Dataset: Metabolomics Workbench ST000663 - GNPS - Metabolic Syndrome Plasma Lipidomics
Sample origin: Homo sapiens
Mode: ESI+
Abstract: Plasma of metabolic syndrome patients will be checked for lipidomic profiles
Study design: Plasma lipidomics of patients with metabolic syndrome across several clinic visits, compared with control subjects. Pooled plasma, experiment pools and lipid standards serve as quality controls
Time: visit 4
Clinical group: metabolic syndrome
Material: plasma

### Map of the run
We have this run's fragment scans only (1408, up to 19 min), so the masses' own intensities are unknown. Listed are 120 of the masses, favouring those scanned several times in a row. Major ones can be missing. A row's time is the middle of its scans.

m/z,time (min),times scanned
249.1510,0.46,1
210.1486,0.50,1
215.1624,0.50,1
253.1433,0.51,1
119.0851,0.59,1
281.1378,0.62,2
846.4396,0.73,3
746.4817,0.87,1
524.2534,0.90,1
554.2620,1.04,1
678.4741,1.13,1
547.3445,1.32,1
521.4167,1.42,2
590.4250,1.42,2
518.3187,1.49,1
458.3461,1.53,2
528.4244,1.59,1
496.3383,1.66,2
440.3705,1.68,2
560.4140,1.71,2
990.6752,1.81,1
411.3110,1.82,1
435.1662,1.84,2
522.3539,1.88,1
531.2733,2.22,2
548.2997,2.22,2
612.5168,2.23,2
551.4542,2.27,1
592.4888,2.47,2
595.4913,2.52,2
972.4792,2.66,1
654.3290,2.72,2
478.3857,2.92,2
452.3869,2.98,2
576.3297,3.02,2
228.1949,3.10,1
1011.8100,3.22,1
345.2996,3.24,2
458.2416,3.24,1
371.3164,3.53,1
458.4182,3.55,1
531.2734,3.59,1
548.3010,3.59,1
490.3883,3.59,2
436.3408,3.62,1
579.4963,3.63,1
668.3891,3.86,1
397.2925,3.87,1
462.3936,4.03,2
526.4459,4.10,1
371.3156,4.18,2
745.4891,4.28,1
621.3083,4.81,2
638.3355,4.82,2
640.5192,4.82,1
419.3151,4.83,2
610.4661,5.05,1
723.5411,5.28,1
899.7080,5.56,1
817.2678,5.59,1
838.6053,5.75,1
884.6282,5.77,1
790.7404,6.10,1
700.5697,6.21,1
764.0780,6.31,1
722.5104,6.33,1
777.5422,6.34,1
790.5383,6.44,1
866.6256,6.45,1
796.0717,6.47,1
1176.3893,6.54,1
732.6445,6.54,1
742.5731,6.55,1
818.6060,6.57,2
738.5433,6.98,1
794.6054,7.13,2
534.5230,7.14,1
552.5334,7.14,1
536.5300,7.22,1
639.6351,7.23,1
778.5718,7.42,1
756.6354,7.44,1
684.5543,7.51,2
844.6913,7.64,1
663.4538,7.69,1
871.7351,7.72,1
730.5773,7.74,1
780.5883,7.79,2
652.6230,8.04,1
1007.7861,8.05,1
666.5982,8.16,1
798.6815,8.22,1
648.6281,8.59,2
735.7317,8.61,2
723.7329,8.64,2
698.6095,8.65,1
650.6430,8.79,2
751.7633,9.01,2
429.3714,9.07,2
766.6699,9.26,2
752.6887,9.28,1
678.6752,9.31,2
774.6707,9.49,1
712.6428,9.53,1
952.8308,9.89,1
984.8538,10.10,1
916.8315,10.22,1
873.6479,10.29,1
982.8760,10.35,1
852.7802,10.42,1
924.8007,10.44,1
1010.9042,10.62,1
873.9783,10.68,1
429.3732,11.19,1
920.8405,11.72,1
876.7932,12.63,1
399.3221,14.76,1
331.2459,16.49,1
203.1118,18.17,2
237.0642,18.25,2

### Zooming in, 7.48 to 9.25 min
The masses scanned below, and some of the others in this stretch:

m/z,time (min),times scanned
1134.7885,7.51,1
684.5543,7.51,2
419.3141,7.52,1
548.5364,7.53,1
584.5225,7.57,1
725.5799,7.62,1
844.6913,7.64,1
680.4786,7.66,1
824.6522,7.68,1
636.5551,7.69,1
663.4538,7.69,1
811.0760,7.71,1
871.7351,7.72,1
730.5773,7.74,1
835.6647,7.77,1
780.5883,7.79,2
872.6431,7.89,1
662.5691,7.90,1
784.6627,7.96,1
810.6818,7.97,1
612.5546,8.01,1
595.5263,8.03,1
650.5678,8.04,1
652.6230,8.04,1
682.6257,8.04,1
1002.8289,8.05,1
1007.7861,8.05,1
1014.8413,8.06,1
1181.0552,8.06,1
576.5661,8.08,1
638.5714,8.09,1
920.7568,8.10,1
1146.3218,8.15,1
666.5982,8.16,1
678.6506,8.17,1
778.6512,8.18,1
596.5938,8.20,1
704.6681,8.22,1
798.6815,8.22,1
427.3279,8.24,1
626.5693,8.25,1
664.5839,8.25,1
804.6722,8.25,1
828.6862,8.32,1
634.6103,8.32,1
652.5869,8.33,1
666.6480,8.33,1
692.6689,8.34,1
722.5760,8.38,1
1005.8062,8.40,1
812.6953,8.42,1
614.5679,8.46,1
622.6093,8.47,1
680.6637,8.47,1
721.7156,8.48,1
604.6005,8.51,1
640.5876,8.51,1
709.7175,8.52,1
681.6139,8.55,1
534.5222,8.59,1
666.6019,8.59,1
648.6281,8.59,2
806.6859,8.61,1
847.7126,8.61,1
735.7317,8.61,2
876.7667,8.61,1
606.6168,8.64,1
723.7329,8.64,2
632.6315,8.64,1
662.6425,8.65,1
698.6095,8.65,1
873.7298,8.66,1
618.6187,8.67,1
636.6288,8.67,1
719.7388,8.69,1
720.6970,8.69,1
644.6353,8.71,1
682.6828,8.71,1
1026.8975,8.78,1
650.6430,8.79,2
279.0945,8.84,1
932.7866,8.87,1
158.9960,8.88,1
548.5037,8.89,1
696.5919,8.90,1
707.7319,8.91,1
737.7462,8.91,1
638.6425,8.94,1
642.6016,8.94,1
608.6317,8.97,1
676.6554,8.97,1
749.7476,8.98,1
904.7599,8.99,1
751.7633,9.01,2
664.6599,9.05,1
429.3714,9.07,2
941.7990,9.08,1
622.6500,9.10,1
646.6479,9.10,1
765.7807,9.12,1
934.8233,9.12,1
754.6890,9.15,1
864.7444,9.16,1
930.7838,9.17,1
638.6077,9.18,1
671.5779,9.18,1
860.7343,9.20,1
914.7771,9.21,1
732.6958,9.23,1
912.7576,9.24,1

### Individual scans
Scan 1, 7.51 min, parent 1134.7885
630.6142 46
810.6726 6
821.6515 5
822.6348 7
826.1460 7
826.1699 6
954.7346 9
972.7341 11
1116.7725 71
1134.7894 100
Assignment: Ion C60H112NO18+, likely [M+H]+ of C60H111NO18; structure open. Likely class: Sphingolipids.
Peaks:
- 1134.7894 = C60H112NO18+ (precursor)
- 1116.7725 = C60H110NO17+ loss of H2O
- 972.7341 = C54H102NO13+
- 954.7346 = C58H100NO9+
- 822.6348 = C44H88NO12+
- 821.6515 = C49H89O9+
- 810.6726 = C44H92NO11+
- 630.6142 = C42H80NO2+
Ranked candidates for C60H111NO18 [M+H]+:
- 0.23 CCCCCCCCC=CCCCCCCCCCCCCCC(=O)NC(COC1OC(CO)C(OC2OC(CO)C(OC3OC(CO)C(O)C(O)C3O)C(O)C2O)C(O)C1O)C(O)C=CCCCCCCCCCCCCC
- 0.04 iGb3Cer d18:1/24:1, CCCCCCCCC=CCCCCCCCCCCCCCC(=O)NC(COC1OC(CO)C(OC2OC(CO)C(O)C(OC3OC(CO)C(O)C(O)C3O)C2O)C(O)C1O)C(O)C=CCCCCCCCCCCCCC
- 0.73 something else

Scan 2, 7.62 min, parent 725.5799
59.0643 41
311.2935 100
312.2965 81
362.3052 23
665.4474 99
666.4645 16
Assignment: Best ion formula, uncertain: C45H77N2O5+. This ion alone may not settle the call.

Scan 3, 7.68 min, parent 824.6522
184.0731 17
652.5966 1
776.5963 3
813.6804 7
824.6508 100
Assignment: Ion C48H91NO7P+, likely [M+H]+ of C48H90NO7P; structure open.
Peaks:
- 824.6508 = C48H91NO7P+ (precursor)
- 776.5963 = C46H83NO6P+
- 184.0731 = C5H15NO4P+

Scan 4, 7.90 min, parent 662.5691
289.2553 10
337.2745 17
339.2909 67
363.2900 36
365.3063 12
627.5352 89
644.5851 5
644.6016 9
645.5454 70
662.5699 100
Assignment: [M+NH4]+ of DG 38:4, C41H72O5 (rule-based lipid annotation).
Peaks:
- 662.5699 = C41H76NO5+ (precursor)
- 645.5454 = C41H73O5+ loss of NH3
- 627.5352 = C41H71O4+ loss of H2O + NH3
- 365.3063 = C23H41O3+
- 363.2900 = C23H39O3+
- 339.2909 = C21H39O3+
- 337.2745 = C21H37O3+

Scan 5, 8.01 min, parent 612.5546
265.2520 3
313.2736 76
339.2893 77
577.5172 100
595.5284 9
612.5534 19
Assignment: Level 3: DG 16:0_18:1 | C37H70O5 | [M+NH4]+.
Peaks:
- 612.5534 = C37H74NO5+ (precursor)
- 595.5284 = C37H71O5+ loss of NH3
- 577.5172 = C37H69O4+ loss of H2O + NH3
- 339.2893 = C21H39O3+
- 313.2736 = C19H37O3+

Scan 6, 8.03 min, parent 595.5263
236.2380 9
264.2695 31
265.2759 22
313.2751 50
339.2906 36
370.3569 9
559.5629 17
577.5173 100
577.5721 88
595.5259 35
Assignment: Elutes with scan 5, and the two masses fit one molecule, C37H70O5, as [M+NH4]+ there and [M+H]+ here. So this ion is probably C37H71O5+.
Peaks:
- 595.5259 = C37H71O5+ (precursor)
- 577.5173 = C37H69O4+ loss of H2O
- 339.2906 = C21H39O3+
- 313.2751 = C19H37O3+

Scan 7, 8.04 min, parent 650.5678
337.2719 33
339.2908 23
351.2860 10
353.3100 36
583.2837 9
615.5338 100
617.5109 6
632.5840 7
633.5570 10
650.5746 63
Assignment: Composition C40H76NO5+; not identified further. Likely class: Glycerolipids.
Peaks:
- 650.5746 = C40H76NO5+ (precursor)
- 615.5338 = C40H71O4+ loss of H2O + NH3
- 353.3100 = C25H39N+•
- 339.2908 = C21H39O3+
- 337.2719 = C21H37O3+

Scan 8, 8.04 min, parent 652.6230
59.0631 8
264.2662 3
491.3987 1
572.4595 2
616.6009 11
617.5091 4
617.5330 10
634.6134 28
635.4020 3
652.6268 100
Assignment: Ion C41H82NO4+, likely [M+H]+ of C41H81NO4; structure open. Likely class: Sphingolipids.
Peaks:
- 652.6268 = C41H82NO4+ (precursor)
- 634.6134 = C41H80NO3+ loss of H2O
- 616.6009 = C41H78NO2+ loss of 2 H2O

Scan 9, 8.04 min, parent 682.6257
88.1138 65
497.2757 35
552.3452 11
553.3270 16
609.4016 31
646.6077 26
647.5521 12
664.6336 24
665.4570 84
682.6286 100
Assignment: Losses from the precursor: 2 H2O to 646.6077. Formula: undetermined. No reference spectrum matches.

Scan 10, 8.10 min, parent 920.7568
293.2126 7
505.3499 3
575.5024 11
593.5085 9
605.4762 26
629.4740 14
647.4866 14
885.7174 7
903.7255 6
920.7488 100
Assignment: Best ion formula, uncertain: C55H102NO9+.
Peaks:
- 920.7488 = C55H102NO9+ (precursor)
- 903.7255 = C55H99O9+ loss of NH3
- 885.7174 = C55H97O8+ loss of H2O + NH3
- 647.4866 = C39H67O7+
- 605.4762 = C37H65O6+
- 575.5024 = C37H67O4+
- 293.2126 = C18H29O3+

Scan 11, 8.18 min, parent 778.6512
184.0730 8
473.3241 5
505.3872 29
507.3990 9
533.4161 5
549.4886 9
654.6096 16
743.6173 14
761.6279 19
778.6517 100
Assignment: Losses from the precursor: NH3 to 761.6279, H2O + NH3 to 743.6173. Formula: undetermined. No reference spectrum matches.

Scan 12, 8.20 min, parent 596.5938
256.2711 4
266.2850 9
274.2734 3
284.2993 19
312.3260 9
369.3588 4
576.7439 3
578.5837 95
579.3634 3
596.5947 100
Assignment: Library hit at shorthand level: Cer 38:0;O2 | C38H77NO3 | [M+H]+. Sum composition; the individual chains are not resolved. Compound class: ceramide.
Peaks:
- 596.5947 = C38H78NO3+ (precursor)
- 578.5837 = C38H76NO2+ loss of H2O
- 312.3260 = C20H42NO+
- 266.2850 = C18H36N+

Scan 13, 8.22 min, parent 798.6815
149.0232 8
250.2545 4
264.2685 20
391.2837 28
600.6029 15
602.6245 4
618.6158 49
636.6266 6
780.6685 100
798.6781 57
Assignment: Ion C47H92NO8+, likely [M+H]+ of C47H91NO8; structure open. Likely class: Sphingolipids.
Peaks:
- 798.6781 = C47H92NO8+ (precursor)
- 780.6685 = C47H90NO7+ loss of H2O
- 636.6266 = C41H82NO3+
- 618.6158 = C41H80NO2+
- 391.2837 = C24H39O4+
- 264.2685 = C18H34N+
- 149.0232 = C8H5O3+

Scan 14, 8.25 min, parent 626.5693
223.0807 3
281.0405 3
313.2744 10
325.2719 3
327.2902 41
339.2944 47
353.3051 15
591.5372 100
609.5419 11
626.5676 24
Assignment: Composition C38H76NO5+; not identified further. Likely class: Glycerolipids.
Peaks:
- 626.5676 = C38H76NO5+ (precursor)
- 609.5419 = C38H73O5+ loss of NH3
- 591.5372 = C38H71O4+ loss of H2O + NH3
- 353.3051 = C22H41O3+
- 339.2944 = C24H37N+•
- 327.2902 = C20H39O3+
- 313.2744 = C19H37O3+

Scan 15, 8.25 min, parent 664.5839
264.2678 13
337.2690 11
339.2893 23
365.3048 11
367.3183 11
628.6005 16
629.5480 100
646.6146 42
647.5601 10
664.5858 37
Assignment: [M+NH4]+ of DG 38:3, C41H74O5 (rule-based lipid annotation). Sum composition; the individual chains are not resolved.
Peaks:
- 664.5858 = C41H78NO5+ (precursor)
- 647.5601 = C41H75O5+ loss of NH3
- 629.5480 = C41H73O4+ loss of H2O + NH3
- 367.3183 = C23H43O3+
- 365.3048 = C23H41O3+
- 339.2893 = C21H39O3+
- 264.2678 = C18H34N+

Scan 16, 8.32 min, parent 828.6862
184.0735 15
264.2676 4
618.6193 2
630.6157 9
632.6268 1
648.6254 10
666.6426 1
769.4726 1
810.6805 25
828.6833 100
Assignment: Formula C48H93NO9 ([M+H]+), rings plus double bonds: 3. No structure assigned.
Peaks:
- 828.6833 = C48H94NO9+ (precursor)
- 810.6805 = C48H92NO8+ loss of H2O
- 666.6426 = C42H84NO4+
- 648.6254 = C42H82NO3+
- 630.6157 = C42H80NO2+
- 618.6193 = C41H80NO2+
- 264.2676 = C18H34N+

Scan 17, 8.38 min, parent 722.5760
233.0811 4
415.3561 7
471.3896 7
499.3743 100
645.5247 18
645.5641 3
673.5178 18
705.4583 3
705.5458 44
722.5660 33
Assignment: Ion C43H77N3NaO4+; neutral C43H77N3O4, RDBE 7; structure open.
Peaks:
- 645.5247 = C42H70NaO3+ loss of CH7N3O
- 499.3743 = C30H52NaO4+
- 471.3896 = C28H52N2NaO2+

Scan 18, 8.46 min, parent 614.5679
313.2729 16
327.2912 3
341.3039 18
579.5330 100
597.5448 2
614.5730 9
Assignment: Ion C37H76NO5+, likely [M+NH4]+ of C37H72O5; structure open. Likely class: Glycerolipids.
Peaks:
- 614.5730 = C37H76NO5+ (precursor)
- 579.5330 = C37H71O4+ loss of H2O + NH3
- 341.3039 = C21H41O3+
- 313.2729 = C19H37O3+

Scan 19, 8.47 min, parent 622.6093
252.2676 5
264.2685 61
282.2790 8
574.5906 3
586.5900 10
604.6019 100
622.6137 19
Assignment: Lipid: Cer 18:1;O2/22:0 (C40H79NO3, [M+H]+).
Peaks:
- 622.6137 = C40H80NO3+ (precursor)
- 604.6019 = C40H78NO2+ loss of H2O
- 586.5900 = C40H76NO+ loss of 2 H2O
- 282.2790 = C18H36NO+
- 264.2685 = C18H34N+
- 252.2676 = C17H34N+

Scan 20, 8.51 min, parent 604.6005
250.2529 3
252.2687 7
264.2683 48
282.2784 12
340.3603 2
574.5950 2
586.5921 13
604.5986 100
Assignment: Comes out with scan 19, and the two masses fit one molecule, C40H79NO3, as [M+H]+ there and [M+H-H2O]+ here. That would make the ion C40H78NO2+.
Peaks:
- 604.5986 = C40H78NO2+ (precursor)
- 586.5921 = C40H76NO+ loss of H2O
- 282.2784 = C18H36NO+
- 264.2683 = C18H34N+
- 252.2687 = C17H34N+
- 250.2529 = C17H32N+

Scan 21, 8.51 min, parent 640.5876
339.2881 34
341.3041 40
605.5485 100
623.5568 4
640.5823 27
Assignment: Ion C39H78NO5+, likely [M+NH4]+ of C39H74O5; structure open.
Peaks:
- 640.5823 = C39H78NO5+ (precursor)
- 623.5568 = C39H75O5+ loss of NH3
- 605.5485 = C39H73O4+ loss of H2O + NH3
- 341.3041 = C21H41O3+
- 339.2881 = C21H39O3+

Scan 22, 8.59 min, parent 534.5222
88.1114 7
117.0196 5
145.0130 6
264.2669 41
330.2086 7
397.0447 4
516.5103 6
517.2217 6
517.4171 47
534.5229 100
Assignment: Level 3: Cer 18:1;O2/17:0 | C35H69NO3 | [M+H-H2O]+.
Peaks:
- 534.5229 = C35H68NO2+ (precursor)
- 264.2669 = C18H34N+
- 88.1114 = C5H14N+

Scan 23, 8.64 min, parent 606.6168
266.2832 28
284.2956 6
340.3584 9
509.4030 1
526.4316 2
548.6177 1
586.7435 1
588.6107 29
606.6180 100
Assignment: Composition C40H80NO2+; not identified further. Likely class: Sphingolipids.
Peaks:
- 606.6180 = C40H80NO2+ (precursor)
- 588.6107 = C40H78NO+ loss of H2O
- 340.3584 = C22H46NO+
- 284.2956 = C18H38NO+
- 266.2832 = C18H36N+

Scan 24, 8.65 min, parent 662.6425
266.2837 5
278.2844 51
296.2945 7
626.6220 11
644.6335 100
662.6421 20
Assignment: A weak lead: Cer 43:2;O2, C43H83NO3, [M+H]+.
Peaks:
- 662.6421 = C43H84NO3+ (precursor)
- 644.6335 = C43H82NO2+ loss of H2O
- 626.6220 = C43H80NO+ loss of 2 H2O
- 296.2945 = C19H38NO+
- 278.2844 = C19H36N+
- 266.2837 = C18H36N+

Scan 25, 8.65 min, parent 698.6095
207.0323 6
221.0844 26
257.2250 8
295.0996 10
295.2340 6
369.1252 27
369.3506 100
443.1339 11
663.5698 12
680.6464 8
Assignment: Ion C45H80NO4+, likely [M+NH4]+ of C45H76O4; structure open. Likely class: Steroids and steroid derivatives.
Peaks:
- 663.5698 = C45H75O3+ loss of H2O + NH3
- 369.3506 = C27H45+
- 257.2250 = C19H29+

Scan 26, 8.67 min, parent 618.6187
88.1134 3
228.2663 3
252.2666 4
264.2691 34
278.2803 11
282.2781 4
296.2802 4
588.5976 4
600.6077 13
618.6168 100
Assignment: Composition C41H80NO2+; not identified further. This scan alone may not settle the call.
Peaks:
- 618.6168 = C41H80NO2+ (precursor)
- 600.6077 = C41H78NO+ loss of H2O
- 282.2781 = C18H36NO+
- 264.2691 = C18H34N+

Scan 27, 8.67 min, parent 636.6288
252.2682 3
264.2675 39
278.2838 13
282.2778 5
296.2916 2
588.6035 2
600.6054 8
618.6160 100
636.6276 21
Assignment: Lipid: Cer 41:1;O2 (C41H81NO3, [M+H]+).
Peaks:
- 636.6276 = C41H82NO3+ (precursor)
- 618.6160 = C41H80NO2+ loss of H2O
- 600.6054 = C41H78NO+ loss of 2 H2O
- 282.2778 = C18H36NO+
- 278.2838 = C19H36N+
- 264.2675 = C18H34N+

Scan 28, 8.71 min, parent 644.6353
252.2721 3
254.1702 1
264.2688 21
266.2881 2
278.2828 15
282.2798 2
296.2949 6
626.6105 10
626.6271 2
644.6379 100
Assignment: Comes out with scan 24, and together they fit one molecule, C43H83NO3, as [M+H]+ there and [M+H-H2O]+ here. That would make the ion C43H82NO2+.
Peaks:
- 644.6379 = C43H82NO2+ (precursor)
- 626.6271 = C43H80NO+ loss of H2O
- 296.2949 = C19H38NO+
- 282.2798 = C18H36NO+
- 278.2828 = C19H36N+
- 264.2688 = C18H34N+

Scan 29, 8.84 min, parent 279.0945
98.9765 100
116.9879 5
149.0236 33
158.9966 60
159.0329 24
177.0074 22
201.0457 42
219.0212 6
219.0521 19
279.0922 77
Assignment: Composition C18H16OP+; not identified further. Much of the strong signal is not assigned to this ion.

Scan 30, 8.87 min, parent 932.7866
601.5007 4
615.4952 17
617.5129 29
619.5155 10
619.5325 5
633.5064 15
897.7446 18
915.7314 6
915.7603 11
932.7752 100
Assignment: Best ion formula, uncertain: C57H106NO8+.
Peaks:
- 915.7603 = C57H103O8+ loss of NH3
- 633.5064 = C39H69O6+
- 619.5325 = C39H71O5+
- 619.5155 = C35H71O8+
- 617.5129 = C39H69O5+
- 615.4952 = C39H67O5+
- 601.5007 = C35H69O7+

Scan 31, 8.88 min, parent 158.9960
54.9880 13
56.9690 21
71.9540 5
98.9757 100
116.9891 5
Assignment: Likely inorganic or metal-containing ion.

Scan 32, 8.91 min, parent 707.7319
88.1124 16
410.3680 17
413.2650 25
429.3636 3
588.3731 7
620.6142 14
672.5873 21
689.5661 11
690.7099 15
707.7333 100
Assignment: Losses from the precursor: NH3 to 690.7099. Small ions: 88.1124 C5H14N+. Formula: undetermined. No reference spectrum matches.

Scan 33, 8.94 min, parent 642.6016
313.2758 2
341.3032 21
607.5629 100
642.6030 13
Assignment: DG 18:0_18:0, C39H76O5, [M+NH4]+; diacylglycerol by its class-specific fragments.
Peaks:
- 642.6030 = C39H80NO5+ (precursor)
- 607.5629 = C39H75O4+ loss of H2O + NH3
- 341.3032 = C21H41O3+

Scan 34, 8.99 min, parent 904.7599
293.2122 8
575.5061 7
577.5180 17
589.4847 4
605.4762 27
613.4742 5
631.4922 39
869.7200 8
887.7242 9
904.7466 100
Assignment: Composition C55H102NO8+; not identified further. Likely class: Glycerolipids.
Peaks:
- 869.7200 = C55H97O7+ loss of H2O + NH3
- 631.4922 = C39H67O6+
- 605.4762 = C37H65O6+
- 589.4847 = C37H65O5+
- 577.5180 = C37H69O4+
- 575.5061 = C37H67O4+
- 293.2122 = C18H29O3+

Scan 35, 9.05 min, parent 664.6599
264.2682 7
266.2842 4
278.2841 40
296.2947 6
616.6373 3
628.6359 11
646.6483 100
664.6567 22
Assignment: Composition C43H86NO3+; not identified further.
Peaks:
- 664.6567 = C43H86NO3+ (precursor)
- 646.6483 = C43H84NO2+ loss of H2O
- 628.6359 = C43H82NO+ loss of 2 H2O
- 296.2947 = C19H38NO+
- 278.2841 = C19H36N+
- 264.2682 = C18H34N+

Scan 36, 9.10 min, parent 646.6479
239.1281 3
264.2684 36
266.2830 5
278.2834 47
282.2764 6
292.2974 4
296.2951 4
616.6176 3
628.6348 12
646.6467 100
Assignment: Composition C43H84NO2+; not identified further.
Peaks:
- 646.6467 = C43H84NO2+ (precursor)
- 628.6348 = C43H82NO+ loss of H2O
- 296.2951 = C19H38NO+
- 278.2834 = C19H36N+
- 266.2830 = C18H36N+
- 264.2684 = C18H34N+

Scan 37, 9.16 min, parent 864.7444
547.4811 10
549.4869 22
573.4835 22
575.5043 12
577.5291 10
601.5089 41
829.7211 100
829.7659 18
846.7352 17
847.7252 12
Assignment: Losses from the precursor: NH3 to 847.7252, H2O to 846.7352. Formula: undetermined. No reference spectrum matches.

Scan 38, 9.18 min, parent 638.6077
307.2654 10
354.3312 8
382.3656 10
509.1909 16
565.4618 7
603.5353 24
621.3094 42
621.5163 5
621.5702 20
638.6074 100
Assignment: Best ion formula, uncertain: C40H80NO4+.

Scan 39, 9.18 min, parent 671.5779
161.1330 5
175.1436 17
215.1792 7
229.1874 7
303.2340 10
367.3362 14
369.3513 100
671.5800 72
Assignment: Probably CE 20:5, C47H74O2, as [M+H]+.
Peaks:
- 671.5800 = C47H75O2+ (precursor)
- 369.3513 = C27H45+
- 367.3362 = C27H43+
- 303.2340 = C20H31O2+
- 215.1792 = C16H23+
- 161.1330 = C12H17+

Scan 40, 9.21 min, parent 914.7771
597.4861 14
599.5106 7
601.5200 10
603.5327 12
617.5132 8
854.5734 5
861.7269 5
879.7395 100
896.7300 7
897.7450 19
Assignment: Ion C57H104NO7+, likely [M+NH4]+ of C57H100O7; structure open. Likely class: Glycerolipids.
Peaks:
- 879.7395 = C57H99O6+ loss of H2O + NH3
- 617.5132 = C39H69O5+
- 603.5327 = C39H71O4+
- 601.5200 = C39H69O4+
- 597.4861 = C39H65O4+

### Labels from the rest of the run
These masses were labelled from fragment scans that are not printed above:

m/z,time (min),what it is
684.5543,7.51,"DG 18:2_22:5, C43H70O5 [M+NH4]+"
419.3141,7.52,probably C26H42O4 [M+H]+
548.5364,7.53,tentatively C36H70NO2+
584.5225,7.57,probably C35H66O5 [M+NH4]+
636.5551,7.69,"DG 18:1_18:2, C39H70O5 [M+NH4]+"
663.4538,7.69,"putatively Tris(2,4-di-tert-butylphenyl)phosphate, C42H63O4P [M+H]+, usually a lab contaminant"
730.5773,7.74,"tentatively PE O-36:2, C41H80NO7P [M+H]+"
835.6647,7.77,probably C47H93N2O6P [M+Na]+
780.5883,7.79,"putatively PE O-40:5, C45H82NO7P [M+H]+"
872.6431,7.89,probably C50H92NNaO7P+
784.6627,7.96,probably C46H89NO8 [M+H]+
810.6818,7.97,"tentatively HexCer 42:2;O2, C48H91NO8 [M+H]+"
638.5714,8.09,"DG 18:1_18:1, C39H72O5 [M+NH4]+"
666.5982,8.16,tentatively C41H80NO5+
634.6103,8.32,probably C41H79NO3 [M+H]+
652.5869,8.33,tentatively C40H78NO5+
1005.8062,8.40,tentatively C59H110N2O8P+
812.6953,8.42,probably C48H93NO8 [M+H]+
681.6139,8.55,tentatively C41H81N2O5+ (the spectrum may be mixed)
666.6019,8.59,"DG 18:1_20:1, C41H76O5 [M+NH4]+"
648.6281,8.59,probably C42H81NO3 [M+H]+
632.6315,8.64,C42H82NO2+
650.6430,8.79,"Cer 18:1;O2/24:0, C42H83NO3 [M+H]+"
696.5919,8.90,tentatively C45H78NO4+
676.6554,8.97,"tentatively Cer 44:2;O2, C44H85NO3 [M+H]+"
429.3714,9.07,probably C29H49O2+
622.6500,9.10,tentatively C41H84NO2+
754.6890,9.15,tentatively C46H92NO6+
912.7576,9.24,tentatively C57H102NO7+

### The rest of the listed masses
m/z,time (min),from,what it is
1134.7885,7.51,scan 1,probably C60H111NO18 [M+H]+
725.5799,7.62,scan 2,tentatively C45H77N2O5+
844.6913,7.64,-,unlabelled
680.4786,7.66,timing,"probably [M+NH4]+ of the molecule that gives 663.4538 (putatively Tris(2,4-di-tert-butylphenyl)phosphate), usually a lab contaminant"
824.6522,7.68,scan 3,probably C48H90NO7P [M+H]+
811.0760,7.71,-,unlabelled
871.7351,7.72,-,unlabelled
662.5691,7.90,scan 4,"DG 38:4, C41H72O5 [M+NH4]+"
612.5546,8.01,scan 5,"DG 16:0_18:1, C37H70O5 [M+NH4]+"
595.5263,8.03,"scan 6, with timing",probably [M+H]+ of the molecule that gives 612.5546 (DG 16:0_18:1)
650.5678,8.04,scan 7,C40H76NO5+
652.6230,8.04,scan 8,probably C41H81NO4 [M+H]+
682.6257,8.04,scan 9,unlabelled
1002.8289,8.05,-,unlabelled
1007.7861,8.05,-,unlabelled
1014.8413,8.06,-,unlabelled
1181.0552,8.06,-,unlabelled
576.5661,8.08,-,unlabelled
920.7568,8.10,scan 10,tentatively C55H102NO9+
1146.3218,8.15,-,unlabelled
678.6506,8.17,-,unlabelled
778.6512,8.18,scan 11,unlabelled
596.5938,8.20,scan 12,"putatively Cer 38:0;O2, C38H77NO3 [M+H]+"
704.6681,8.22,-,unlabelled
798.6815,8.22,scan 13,probably C47H91NO8 [M+H]+
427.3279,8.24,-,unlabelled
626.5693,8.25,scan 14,C38H76NO5+
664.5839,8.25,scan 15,"DG 38:3, C41H74O5 [M+NH4]+"
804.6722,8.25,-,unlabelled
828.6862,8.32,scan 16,probably C48H93NO9 [M+H]+
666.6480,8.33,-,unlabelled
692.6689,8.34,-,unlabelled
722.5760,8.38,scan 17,C43H77N3NaO4+
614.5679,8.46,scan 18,probably C37H72O5 [M+NH4]+
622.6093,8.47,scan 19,"Cer 18:1;O2/22:0, C40H79NO3 [M+H]+"
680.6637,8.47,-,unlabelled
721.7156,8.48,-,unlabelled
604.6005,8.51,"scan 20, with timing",probably [M+H-H2O]+ of the molecule that gives 622.6093 (Cer 18:1;O2/22:0)
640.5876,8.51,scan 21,probably C39H74O5 [M+NH4]+
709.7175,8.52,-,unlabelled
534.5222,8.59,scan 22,"Cer 18:1;O2/17:0, C35H69NO3 [M+H-H2O]+"
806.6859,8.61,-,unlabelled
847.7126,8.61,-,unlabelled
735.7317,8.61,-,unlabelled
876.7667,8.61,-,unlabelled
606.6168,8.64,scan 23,C40H80NO2+
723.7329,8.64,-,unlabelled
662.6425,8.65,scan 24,"tentatively Cer 43:2;O2, C43H83NO3 [M+H]+"
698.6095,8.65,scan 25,probably C45H76O4 [M+NH4]+
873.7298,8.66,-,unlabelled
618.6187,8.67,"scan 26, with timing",probably [M+H-H2O]+ of the molecule that gives 636.6288 (Cer 41:1;O2)
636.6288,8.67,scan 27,"Cer 41:1;O2, C41H81NO3 [M+H]+"
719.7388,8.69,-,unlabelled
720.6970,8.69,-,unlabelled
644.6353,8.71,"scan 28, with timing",probably [M+H-H2O]+ of the molecule that gives 662.6425 (tentatively Cer 43:2;O2)
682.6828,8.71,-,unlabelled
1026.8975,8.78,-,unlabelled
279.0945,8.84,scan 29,probably C18H16OP+ (the spectrum may be mixed)
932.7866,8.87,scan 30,tentatively C57H106NO8+
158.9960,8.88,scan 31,probably an inorganic or metal-containing ion
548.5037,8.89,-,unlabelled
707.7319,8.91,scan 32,unlabelled
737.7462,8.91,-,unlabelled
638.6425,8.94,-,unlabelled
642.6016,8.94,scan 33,"DG 18:0_18:0, C39H76O5 [M+NH4]+"
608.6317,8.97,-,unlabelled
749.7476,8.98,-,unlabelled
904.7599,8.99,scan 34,C55H102NO8+
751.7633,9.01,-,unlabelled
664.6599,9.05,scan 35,C43H86NO3+
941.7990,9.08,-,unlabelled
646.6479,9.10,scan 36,C43H84NO2+
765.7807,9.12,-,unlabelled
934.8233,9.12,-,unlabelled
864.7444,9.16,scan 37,unlabelled
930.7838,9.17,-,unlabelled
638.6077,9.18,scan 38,tentatively C40H80NO4+
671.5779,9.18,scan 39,"likely CE 20:5, C47H74O2 [M+H]+"
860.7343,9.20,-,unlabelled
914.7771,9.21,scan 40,probably C57H100O7 [M+NH4]+
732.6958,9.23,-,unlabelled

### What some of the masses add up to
- At 7.69 min, 2 masses probably come from one molecule, putatively Tris(2,4-di-tert-butylphenyl)phosphate (C42H63O4P), usually a lab contaminant: 663.4538 [M+H]+ and 680.4786 [M+NH4]+.
- At 8.01 min, 2 masses probably come from one molecule, DG 16:0_18:1 (C37H70O5): 612.5546 [M+NH4]+ and 595.5263 [M+H]+.
- At 8.47 min, 2 masses probably come from one molecule, Cer 18:1;O2/22:0 (C40H79NO3): 622.6093 [M+H]+ and 604.6005 [M+H-H2O]+.
- At 8.65 min, 2 masses probably come from one molecule, tentatively Cer 43:2;O2 (C43H83NO3): 662.6425 [M+H]+ and 644.6353 [M+H-H2O]+.
- At 8.67 min, 2 masses probably come from one molecule, Cer 41:1;O2 (C41H81NO3): 636.6288 [M+H]+ and 618.6187 [M+H-H2O]+.